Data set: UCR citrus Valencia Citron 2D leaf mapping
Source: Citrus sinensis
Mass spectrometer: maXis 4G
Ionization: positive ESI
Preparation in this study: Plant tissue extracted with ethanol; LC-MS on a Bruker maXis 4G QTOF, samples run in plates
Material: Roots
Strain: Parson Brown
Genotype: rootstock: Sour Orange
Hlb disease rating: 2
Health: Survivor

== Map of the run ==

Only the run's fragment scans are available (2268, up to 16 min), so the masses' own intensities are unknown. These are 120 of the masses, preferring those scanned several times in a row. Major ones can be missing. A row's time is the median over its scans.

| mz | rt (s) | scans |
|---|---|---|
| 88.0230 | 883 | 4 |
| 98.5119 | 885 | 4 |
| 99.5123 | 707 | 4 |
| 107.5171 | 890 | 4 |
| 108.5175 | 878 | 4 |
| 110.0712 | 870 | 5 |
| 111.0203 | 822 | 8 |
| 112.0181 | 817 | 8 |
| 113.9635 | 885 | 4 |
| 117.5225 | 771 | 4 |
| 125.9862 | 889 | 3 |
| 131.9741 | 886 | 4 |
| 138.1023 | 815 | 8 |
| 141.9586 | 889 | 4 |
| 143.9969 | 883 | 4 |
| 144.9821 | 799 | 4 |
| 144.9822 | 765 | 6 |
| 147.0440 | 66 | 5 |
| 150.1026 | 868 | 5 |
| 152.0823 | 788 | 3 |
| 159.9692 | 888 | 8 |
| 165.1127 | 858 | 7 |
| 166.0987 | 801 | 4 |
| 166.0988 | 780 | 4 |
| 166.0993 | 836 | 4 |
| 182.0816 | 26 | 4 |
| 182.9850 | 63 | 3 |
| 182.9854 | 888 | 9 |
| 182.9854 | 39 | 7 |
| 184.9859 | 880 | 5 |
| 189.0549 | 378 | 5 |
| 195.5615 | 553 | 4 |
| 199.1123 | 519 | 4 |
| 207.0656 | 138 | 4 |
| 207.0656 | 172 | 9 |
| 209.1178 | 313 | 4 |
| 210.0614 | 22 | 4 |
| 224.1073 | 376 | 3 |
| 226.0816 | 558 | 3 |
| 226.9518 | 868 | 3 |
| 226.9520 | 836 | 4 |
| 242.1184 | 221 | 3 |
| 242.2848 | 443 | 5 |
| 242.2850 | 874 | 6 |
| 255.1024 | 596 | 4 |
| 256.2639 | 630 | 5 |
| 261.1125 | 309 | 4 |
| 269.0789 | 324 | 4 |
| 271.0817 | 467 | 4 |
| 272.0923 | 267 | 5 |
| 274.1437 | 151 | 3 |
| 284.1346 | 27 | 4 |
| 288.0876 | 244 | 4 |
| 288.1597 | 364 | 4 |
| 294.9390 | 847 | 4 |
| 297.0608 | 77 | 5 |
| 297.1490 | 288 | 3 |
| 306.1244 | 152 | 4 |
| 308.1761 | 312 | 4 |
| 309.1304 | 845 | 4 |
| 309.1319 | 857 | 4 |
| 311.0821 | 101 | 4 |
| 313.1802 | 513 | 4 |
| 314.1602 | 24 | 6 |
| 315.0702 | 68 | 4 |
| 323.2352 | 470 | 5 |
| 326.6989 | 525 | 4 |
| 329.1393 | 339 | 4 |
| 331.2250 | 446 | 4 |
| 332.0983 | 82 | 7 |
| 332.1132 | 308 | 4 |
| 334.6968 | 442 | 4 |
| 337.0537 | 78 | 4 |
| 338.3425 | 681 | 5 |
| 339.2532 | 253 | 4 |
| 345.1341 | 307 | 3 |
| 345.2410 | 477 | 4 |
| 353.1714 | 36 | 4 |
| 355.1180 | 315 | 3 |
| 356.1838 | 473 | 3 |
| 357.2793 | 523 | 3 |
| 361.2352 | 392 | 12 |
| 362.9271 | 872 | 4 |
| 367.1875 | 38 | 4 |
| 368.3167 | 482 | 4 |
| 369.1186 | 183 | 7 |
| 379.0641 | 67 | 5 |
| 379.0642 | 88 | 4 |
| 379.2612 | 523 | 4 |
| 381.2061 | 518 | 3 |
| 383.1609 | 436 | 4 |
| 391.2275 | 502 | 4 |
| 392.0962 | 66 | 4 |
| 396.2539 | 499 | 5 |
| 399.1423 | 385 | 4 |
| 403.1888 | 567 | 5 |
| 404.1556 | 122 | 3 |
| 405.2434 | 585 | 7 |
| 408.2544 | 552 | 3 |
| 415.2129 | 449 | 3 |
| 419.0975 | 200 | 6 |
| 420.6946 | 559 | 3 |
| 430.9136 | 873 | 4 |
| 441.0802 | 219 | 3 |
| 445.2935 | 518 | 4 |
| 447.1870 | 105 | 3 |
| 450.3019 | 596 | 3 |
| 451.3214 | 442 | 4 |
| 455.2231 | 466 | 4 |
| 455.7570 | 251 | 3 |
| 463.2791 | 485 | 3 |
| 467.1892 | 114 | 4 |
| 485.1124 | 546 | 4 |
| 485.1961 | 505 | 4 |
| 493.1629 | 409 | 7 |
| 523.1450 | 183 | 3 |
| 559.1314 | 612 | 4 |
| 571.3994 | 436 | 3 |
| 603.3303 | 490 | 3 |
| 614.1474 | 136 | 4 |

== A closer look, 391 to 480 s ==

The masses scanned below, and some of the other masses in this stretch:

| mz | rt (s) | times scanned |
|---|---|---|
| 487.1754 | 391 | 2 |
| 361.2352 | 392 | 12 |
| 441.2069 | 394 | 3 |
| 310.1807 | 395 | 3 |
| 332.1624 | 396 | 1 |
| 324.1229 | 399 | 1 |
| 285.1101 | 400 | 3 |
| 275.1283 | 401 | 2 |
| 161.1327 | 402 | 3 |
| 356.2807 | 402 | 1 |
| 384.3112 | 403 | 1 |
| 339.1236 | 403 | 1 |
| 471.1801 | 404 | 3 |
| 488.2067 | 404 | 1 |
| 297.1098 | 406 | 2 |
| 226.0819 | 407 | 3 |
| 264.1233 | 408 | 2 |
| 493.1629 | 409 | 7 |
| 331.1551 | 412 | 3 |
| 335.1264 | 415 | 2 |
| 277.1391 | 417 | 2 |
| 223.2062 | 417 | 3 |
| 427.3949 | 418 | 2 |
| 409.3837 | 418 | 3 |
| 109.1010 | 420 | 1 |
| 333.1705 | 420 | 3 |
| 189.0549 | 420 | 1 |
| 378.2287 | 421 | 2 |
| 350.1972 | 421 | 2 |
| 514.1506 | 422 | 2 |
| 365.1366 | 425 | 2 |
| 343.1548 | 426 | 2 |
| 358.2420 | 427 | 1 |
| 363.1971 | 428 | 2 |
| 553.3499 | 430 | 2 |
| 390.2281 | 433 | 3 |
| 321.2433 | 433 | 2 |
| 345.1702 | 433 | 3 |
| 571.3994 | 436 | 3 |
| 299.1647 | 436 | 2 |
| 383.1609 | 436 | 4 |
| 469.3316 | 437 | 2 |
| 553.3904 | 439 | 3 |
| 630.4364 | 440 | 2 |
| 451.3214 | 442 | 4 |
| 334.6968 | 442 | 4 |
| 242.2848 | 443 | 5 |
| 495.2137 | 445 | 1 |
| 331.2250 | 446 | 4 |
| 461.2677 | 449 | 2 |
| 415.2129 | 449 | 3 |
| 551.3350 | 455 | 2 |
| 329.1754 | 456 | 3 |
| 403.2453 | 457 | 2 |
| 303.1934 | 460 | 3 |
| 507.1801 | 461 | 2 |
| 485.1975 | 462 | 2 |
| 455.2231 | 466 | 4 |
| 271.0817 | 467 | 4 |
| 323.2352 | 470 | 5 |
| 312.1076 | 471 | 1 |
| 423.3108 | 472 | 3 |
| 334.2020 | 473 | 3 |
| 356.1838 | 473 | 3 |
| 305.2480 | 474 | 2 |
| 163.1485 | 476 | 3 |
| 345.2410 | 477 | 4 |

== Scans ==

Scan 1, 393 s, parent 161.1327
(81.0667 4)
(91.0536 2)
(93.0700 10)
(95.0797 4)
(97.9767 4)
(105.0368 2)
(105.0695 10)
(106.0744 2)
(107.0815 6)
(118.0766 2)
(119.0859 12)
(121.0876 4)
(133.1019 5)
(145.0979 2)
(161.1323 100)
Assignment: Ion formula C12H17+; adduct and structure open. A better scan would help confirm this.
Fragment ions:
- 91.0536 = C7H7+ (loss of C5H10)
- 93.0700 = C7H9+ (loss of C5H8)
- 105.0695 = C8H9+ (loss of C4H8)
- 119.0859 = C9H11+ (loss of C3H6)
- 133.1019 = C10H13+ (loss of C2H4)
- 161.1323 = C12H17+ precursor

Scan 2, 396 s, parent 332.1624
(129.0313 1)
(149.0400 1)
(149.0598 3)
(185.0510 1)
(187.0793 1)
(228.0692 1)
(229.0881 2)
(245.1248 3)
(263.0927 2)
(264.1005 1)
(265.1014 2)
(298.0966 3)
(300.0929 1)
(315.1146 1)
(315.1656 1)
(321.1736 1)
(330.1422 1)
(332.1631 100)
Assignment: Ion formula C20H23NNaO2+; adduct and structure open. Another ion of the same compound would help confirm this.

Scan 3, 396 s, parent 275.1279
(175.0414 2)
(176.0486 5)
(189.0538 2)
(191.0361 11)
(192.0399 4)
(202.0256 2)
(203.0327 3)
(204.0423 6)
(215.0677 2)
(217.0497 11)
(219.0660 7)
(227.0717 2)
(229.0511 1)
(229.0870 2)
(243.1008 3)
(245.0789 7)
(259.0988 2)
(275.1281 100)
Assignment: Ion formula C16H19O4+; adduct and structure open. A better scan would help confirm this.

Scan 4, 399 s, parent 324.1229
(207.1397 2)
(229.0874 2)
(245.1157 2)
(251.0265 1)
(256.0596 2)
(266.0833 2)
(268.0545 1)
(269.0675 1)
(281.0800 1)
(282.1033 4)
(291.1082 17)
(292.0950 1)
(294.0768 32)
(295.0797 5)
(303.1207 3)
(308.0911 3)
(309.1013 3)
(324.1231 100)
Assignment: Ion formula C19H18NO4+; adduct and structure open. A better scan would help confirm this.
Fragment ions:
- 256.0596 = C14H10NO4+ (loss of C5H8)
- 281.0800 = C17H13O4+ (loss of C2H5N)
- 294.0768 = C17H12NO4+ (loss of C2H6)
- 308.0911 = C18H14NO4+ (loss of CH4)
- 324.1231 = C19H18NO4+ precursor

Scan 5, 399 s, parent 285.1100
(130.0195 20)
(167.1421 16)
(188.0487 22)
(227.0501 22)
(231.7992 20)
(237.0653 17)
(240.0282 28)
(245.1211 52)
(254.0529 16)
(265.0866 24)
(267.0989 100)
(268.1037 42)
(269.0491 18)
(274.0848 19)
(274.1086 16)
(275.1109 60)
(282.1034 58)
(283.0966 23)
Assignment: Tentative composition C15H18NaO4+. Much of the strong signal is not assigned to this ion.

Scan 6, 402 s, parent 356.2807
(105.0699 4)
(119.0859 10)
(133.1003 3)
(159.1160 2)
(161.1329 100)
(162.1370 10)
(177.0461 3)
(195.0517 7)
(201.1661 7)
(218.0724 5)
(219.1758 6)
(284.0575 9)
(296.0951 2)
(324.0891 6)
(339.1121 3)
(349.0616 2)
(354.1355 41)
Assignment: Tentative composition C20H38NO4+.
Fragment ions:
- 105.0699 = C8H9+
- 119.0859 = C9H11+
- 161.1329 = C12H17+

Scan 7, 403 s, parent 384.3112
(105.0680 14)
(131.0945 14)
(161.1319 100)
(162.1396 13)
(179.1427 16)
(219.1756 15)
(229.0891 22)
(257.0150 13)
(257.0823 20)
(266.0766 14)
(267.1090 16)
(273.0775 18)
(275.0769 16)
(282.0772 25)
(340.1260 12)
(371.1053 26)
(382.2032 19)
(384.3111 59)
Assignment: Tentative composition C22H42NO4+.

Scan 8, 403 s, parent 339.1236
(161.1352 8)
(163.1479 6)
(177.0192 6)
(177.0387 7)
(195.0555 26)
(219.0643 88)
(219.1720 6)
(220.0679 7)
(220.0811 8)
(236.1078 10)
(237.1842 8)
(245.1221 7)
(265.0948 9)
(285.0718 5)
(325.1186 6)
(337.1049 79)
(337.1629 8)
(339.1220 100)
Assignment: Ion formula C20H19O5+; adduct and structure open. A better scan would help confirm this.

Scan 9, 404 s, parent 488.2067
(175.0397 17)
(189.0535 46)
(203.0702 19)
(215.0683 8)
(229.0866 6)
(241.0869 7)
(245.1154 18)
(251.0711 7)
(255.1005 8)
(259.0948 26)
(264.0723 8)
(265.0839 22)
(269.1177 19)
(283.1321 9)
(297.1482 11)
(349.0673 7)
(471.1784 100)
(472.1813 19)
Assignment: Ion C29H30NO6+, likely [M+NH4]+ of C29H26O6; structure open.
Fragment ions:
- 175.0397 = C10H7O3+
- 203.0702 = C12H11O3+
- 229.0866 = C14H13O3+
- 251.0711 = C16H11O3+
- 255.1005 = C16H15O3+
- 269.1177 = C17H17O3+
- 283.1321 = C18H19O3+
- 297.1482 = C19H21O3+ (loss of C10H9NO3)
- 471.1784 = C29H27O6+ (loss of NH3)

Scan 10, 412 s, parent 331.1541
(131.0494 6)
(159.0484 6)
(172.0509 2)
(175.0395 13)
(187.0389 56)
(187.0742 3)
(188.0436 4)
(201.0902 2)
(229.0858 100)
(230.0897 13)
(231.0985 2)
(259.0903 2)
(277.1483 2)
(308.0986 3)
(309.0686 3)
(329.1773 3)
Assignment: Ion C19H23O5+, likely [M+H]+ of C19H22O5; structure open. Class: Coumarins and derivatives.
Fragment ions:
- 131.0494 = C9H7O+
- 175.0395 = C10H7O3+ (loss of C9H16O2)
- 187.0389 = C11H7O3+ (loss of C8H16O2)
- 229.0858 = C14H13O3+ (loss of C5H10O2)
Structure candidates for C19H22O5 [M+H]+, most likely first:
- columbianetin isovalerate, CC(C)CC(=O)OC(C)(C)C1Cc2c(ccc3ccc(=O)oc23)O1: 0.22
- CCC(C)C(=O)OC(C)(C)C1Cc2c(ccc3ccc(=O)oc23)O1: 0.08
- not listed: 0.70

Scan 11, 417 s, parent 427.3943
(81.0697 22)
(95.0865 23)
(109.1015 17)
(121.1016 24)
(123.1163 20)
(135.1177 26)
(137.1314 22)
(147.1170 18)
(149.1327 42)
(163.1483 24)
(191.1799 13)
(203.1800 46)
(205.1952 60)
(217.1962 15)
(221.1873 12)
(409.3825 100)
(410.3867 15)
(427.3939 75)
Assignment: Ion C30H51O+, likely [M+H]+ of C30H50O; structure open.
Fragment ions:
- 81.0697 = C6H9+
- 109.1015 = C8H13+
- 121.1016 = C9H13+
- 123.1163 = C9H15+
- 135.1177 = C10H15+
- 147.1170 = C11H15+
- 149.1327 = C11H17+
- 163.1483 = C12H19+
- 191.1799 = C14H23+
- 203.1800 = C15H23+
- 205.1952 = C15H25+
- 409.3825 = C30H49+ (loss of H2O)
- 427.3939 = C30H51O+ precursor

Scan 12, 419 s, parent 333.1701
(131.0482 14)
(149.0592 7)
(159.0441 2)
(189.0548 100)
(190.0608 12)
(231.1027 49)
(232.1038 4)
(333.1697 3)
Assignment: Ion formula C19H25O5+; adduct and structure open. Another ion of the same compound would help confirm this.
Fragment ions:
- 131.0482 = C9H7O+
- 149.0592 = C9H9O2+ (loss of C10H16O3)
- 189.0548 = C11H9O3+ (loss of C8H16O2)
- 333.1697 = C19H25O5+ precursor

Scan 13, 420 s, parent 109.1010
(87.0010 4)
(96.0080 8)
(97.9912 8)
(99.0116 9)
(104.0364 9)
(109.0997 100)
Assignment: Tentative composition C8H13+. May be an in-source fragment.

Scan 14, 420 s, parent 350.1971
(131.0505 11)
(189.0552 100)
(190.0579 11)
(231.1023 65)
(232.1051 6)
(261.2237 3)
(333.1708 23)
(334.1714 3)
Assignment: Ion C19H28NO5+, likely [M+NH4]+ of C19H24O5; structure open. Class: Coumarins and derivatives.
Fragment ions:
- 189.0552 = C11H9O3+ (loss of C8H19NO2)
- 231.1023 = C14H15O3+ (loss of C5H13NO2)
- 333.1708 = C19H25O5+ (loss of NH3)

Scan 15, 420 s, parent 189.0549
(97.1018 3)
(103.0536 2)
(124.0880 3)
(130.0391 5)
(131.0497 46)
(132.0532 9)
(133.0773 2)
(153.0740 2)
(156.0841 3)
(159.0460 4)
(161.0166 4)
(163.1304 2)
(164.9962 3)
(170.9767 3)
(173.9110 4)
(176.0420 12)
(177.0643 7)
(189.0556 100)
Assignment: Ion C11H9O3+, likely [M+H]+ of C11H8O3; structure open.
Fragment ions:
- 103.0536 = C8H7+ (loss of C3H2O3)
- 131.0497 = C9H7O+ (loss of C2H2O2)
- 189.0556 = C11H9O3+ precursor
Structure candidates for C11H8O3 [M+H]+, most likely first:
- benzo[g][1,3]benzodioxol-7-ol, Oc1ccc2c3c(ccc2c1)OCO3: 0.09
- benzo[f][1,3]benzodioxol-4-ol, Oc1c2c(cc3ccccc13)OCO2: 0.07
- benzo[f][1,3]benzodioxol-5-ol, Oc1cccc2cc3c(cc12)OCO3: 0.04
- not listed: 0.80

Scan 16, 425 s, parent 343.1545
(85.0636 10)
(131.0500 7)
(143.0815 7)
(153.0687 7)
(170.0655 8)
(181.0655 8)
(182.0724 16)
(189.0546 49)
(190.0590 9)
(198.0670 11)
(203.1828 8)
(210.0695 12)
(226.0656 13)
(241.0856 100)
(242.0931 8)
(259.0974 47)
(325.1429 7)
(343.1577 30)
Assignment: Ion formula C20H23O5+; adduct and structure open. Class: Coumarins and derivatives.
Fragment ions:
- 131.0500 = C9H7O+
- 181.0655 = C13H9O+ (loss of C7H14O4)
- 182.0724 = C13H10O+•
- 189.0546 = C11H9O3+ (loss of C9H14O2)
- 198.0670 = C13H10O2+•
- 241.0856 = C15H13O3+ (loss of C5H10O2)
- 259.0974 = C15H15O4+ (loss of C5H8O)
- 325.1429 = C20H21O4+ (loss of H2O)
- 343.1577 = C20H23O5+ precursor
Structure candidates for C20H24O6 [M+H-H2O]+, most likely first:
- COc1ccc2ccc(=O)oc2c1C=CC(CO)COC(=O)CC(C)C: 0.07
- C=C(COC(=O)CC(C)C)C(O)Cc1c(OC)ccc2ccc(=O)oc12 (in silico): 0.04
- Casegravol isovalerate, COc1ccc2ccc(=O)oc2c1C=CC(C)(O)COC(=O)CC(C)C: 0.04
- not listed: 0.85

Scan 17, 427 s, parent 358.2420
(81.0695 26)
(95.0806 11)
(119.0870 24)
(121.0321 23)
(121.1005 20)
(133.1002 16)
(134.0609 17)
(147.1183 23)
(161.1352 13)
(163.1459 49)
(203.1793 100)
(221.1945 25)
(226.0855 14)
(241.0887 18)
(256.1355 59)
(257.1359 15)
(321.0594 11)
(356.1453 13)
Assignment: Tentative composition C19H36NO3S+.
Fragment ions:
- 81.0695 = C6H9+
- 121.0321 = C4H9O2S+
- 121.1005 = C9H13+
- 133.1002 = C10H13+
- 134.0609 = C8H8NO+
- 161.1352 = C9H21S+ (loss of C10H15NO3)
- 203.1793 = C15H23+
- 256.1355 = C13H22NO2S+ (loss of C6H14O)

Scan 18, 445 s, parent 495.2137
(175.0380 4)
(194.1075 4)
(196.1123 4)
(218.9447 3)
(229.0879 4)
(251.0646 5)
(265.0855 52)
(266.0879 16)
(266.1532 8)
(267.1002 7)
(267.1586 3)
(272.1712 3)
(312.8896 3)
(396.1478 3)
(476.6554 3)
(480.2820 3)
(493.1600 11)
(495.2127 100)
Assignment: Tentative composition C27H31N2O7+.
Fragment ions:
- 175.0380 = C10H7O3+
- 196.1123 = C14H14N+
- 265.0855 = C17H13O3+
- 266.1532 = C18H20NO+
- 495.2127 = C27H31N2O7+ precursor

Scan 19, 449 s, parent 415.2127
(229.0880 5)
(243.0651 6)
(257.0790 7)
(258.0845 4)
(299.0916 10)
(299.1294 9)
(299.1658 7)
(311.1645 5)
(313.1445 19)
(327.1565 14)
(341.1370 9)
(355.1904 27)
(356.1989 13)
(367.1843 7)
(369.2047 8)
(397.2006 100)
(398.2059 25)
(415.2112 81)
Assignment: Ion C24H31O6+, likely [M+H]+ of C24H30O6; structure open.
Fragment ions:
- 243.0651 = C14H11O4+ (loss of C10H20O2)
- 299.0916 = C17H15O5+ (loss of C7H16O)
- 311.1645 = C20H23O3+ (loss of C4H8O3)
- 313.1445 = C19H21O4+ (loss of C5H10O2)
- 341.1370 = C20H21O5+ (loss of C4H10O)
- 355.1904 = C22H27O4+ (loss of C2H4O2)
- 356.1989 = C22H28O4+•
- 369.2047 = C23H29O4+ (loss of CH2O2)
- 397.2006 = C24H29O5+ (loss of H2O)
- 415.2112 = C24H31O6+ precursor

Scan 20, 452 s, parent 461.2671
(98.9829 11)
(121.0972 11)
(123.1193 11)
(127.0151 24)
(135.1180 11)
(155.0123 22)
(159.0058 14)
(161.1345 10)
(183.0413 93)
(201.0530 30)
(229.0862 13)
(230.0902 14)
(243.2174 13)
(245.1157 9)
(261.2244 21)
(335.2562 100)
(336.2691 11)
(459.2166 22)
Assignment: Ion C23H42O7P+, likely [M+H]+ of C23H41O7P; structure open.

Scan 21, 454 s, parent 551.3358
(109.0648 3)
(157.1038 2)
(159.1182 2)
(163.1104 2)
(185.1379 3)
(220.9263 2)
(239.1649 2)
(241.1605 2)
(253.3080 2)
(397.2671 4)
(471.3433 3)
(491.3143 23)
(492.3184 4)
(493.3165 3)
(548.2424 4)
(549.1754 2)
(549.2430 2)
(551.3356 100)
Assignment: Ion formula C32H48NaO6+; adduct and structure open.
Fragment ions:
- 109.0648 = C7H9O+
- 239.1649 = C14H23O3+
- 551.3356 = C32H48NaO6+ precursor

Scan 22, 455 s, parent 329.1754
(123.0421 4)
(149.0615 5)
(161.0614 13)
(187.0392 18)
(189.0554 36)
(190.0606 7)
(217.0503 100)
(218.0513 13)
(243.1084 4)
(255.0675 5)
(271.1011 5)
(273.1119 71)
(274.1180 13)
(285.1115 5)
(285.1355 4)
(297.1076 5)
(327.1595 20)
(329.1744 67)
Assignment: Ion C20H25O4+, likely [M+H]+ of C20H24O4; structure open.
Fragment ions:
- 187.0392 = C11H7O3+ (loss of C9H18O)
- 189.0554 = C11H9O3+ (loss of C9H16O)
- 217.0503 = C12H9O4+ (loss of C8H16)
- 273.1119 = C16H17O4+ (loss of C4H8)
- 285.1115 = C17H17O4+ (loss of C3H8)
- 329.1744 = C20H25O4+ precursor

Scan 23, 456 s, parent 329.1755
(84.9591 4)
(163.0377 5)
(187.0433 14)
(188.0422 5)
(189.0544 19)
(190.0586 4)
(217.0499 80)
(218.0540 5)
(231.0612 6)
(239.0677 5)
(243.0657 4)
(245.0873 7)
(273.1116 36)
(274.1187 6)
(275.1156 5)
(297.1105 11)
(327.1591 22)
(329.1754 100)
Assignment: Ion C20H25O4+, likely [M+H]+ of C20H24O4; structure open.
Fragment ions:
- 189.0544 = C11H9O3+ (loss of C9H16O)
- 217.0499 = C12H9O4+ (loss of C8H16)
- 243.0657 = C14H11O4+ (loss of C6H14)
- 273.1116 = C16H17O4+ (loss of C4H8)
- 329.1754 = C20H25O4+ precursor

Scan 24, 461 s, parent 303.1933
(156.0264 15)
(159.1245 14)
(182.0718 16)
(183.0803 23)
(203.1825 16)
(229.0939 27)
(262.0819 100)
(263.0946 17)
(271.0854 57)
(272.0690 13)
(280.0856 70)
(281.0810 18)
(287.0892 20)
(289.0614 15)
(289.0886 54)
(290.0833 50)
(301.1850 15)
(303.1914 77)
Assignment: Formula: undetermined. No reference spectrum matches.

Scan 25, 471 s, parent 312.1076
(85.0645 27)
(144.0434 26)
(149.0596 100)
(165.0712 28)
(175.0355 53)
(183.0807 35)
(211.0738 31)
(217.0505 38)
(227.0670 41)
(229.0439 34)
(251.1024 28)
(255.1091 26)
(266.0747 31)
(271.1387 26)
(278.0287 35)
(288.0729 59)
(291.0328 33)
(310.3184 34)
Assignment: Small ions: 85.0645 C5H9O+. Formula: undetermined. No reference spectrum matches.

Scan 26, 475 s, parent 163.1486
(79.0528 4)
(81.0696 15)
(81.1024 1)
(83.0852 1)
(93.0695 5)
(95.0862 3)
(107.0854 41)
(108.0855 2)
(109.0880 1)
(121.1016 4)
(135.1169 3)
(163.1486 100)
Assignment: Ion formula C12H19+; adduct and structure open.
Fragment ions:
- 81.0696 = C6H9+ (loss of C6H10)
- 93.0695 = C7H9+ (loss of C5H10)
- 95.0862 = C7H11+ (loss of C5H8)
- 107.0854 = C8H11+ (loss of C4H8)
- 121.1016 = C9H13+ (loss of C3H6)
- 135.1169 = C10H15+ (loss of C2H4)
- 163.1486 = C12H19+ precursor

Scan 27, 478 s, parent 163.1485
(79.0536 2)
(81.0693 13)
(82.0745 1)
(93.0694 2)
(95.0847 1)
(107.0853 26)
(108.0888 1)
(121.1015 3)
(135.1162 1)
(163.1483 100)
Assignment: Ion formula C12H19+; adduct and structure open.
Fragment ions:
- 79.0536 = C6H7+ (loss of C6H12)
- 81.0693 = C6H9+ (loss of C6H10)
- 93.0694 = C7H9+ (loss of C5H10)
- 95.0847 = C7H11+ (loss of C5H8)
- 107.0853 = C8H11+ (loss of C4H8)
- 121.1015 = C9H13+ (loss of C3H6)
- 163.1483 = C12H19+ precursor

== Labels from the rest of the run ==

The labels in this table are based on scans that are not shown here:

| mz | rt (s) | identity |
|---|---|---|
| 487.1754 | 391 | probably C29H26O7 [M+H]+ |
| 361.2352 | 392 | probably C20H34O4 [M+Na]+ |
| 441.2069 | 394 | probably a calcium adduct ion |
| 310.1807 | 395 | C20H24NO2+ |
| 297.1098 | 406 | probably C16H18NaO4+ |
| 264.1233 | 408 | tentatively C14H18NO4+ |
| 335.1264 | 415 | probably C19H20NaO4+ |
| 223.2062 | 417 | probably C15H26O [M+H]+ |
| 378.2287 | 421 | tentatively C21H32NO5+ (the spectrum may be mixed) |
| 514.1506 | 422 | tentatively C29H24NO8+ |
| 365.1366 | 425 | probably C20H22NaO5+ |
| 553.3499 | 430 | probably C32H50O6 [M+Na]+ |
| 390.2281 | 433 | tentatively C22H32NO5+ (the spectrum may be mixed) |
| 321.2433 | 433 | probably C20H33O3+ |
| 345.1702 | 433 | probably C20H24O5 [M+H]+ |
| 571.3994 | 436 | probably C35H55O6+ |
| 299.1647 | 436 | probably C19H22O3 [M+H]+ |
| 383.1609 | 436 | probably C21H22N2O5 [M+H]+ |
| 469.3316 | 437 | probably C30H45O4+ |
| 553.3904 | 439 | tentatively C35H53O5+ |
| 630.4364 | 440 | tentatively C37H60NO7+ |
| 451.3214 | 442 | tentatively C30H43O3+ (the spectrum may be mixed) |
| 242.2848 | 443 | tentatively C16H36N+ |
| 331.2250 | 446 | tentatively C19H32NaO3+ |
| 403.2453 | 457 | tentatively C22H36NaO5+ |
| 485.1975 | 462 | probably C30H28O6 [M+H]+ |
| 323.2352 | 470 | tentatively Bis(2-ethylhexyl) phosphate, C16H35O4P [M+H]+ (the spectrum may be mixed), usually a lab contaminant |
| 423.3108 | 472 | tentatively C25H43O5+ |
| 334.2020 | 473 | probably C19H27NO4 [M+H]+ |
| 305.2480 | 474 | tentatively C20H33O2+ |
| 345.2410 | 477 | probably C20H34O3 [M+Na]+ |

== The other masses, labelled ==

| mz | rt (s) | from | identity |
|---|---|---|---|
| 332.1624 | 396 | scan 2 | probably C20H23NNaO2+ |
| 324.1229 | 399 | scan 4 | probably C19H18NO4+ |
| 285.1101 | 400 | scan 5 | tentatively C15H18NaO4+ (the spectrum may be mixed) |
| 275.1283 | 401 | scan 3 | probably C16H19O4+ |
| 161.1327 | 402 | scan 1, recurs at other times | probably C12H17+ (perhaps background, or a peak's tail) |
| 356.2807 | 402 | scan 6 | tentatively C20H38NO4+ |
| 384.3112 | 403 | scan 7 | tentatively C22H42NO4+ |
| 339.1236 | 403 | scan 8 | probably C20H19O5+ |
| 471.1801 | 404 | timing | probably [M+H]+ of the molecule that gives 488.2067 (C29H26O6) |
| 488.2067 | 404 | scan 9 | probably C29H26O6 [M+NH4]+ |
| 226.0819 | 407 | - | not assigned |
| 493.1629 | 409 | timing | probably [M+Na]+ of the molecule that gives 488.2067 (C29H26O6) |
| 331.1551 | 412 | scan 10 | probably C19H22O5 [M+H]+ |
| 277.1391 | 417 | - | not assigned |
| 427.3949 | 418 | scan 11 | probably C30H50O [M+H]+ |
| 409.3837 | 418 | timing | probably [M+H-H2O]+ of the molecule that gives 427.3949 (C30H50O) |
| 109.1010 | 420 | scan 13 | tentatively C8H13+ |
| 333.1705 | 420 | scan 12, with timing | probably [M+H]+ of the molecule that gives 350.1972 (C19H24O5) |
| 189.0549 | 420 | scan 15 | probably C11H8O3 [M+H]+ |
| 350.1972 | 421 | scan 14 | probably C19H24O5 [M+NH4]+ |
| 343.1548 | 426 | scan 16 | C20H23O5+ |
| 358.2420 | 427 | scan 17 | tentatively C19H36NO3S+ |
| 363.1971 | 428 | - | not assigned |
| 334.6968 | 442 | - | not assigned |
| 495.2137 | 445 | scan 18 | tentatively C27H31N2O7+ |
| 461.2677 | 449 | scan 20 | probably C23H41O7P [M+H]+ |
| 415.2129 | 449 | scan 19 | probably C24H30O6 [M+H]+ |
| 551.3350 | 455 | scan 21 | C32H48NaO6+ |
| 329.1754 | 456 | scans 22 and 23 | probably C20H24O4 [M+H]+ |
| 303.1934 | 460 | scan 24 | not assigned |
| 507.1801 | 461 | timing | probably [M+Na]+ of the molecule that gives 485.1975 (C30H28O6) |
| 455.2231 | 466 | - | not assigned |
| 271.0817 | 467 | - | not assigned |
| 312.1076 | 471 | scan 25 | not assigned |
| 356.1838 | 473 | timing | probably [M+Na]+ of the molecule that gives 334.2020 (C19H27NO4) |
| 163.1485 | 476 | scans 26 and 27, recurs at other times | C12H19+ (perhaps background, or a peak's tail) |

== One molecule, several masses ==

- At 404 s, 3 masses probably come from one molecule, C29H26O6: 488.2067 [M+NH4]+, 471.1801 [M+H]+ and 493.1629 [M+Na]+.
- At 418 s, 2 masses probably come from one molecule, C30H50O: 427.3949 [M+H]+ and 409.3837 [M+H-H2O]+.
- At 421 s, 2 masses probably come from one molecule, C19H24O5: 350.1972 [M+NH4]+ and 333.1705 [M+H]+.
- At 462 s, 2 masses probably come from one molecule, C30H28O6: 485.1975 [M+H]+ and 507.1801 [M+Na]+.
- At 473 s, 2 masses probably come from one molecule, C19H27NO4: 334.2020 [M+H]+ and 356.1838 [M+Na]+.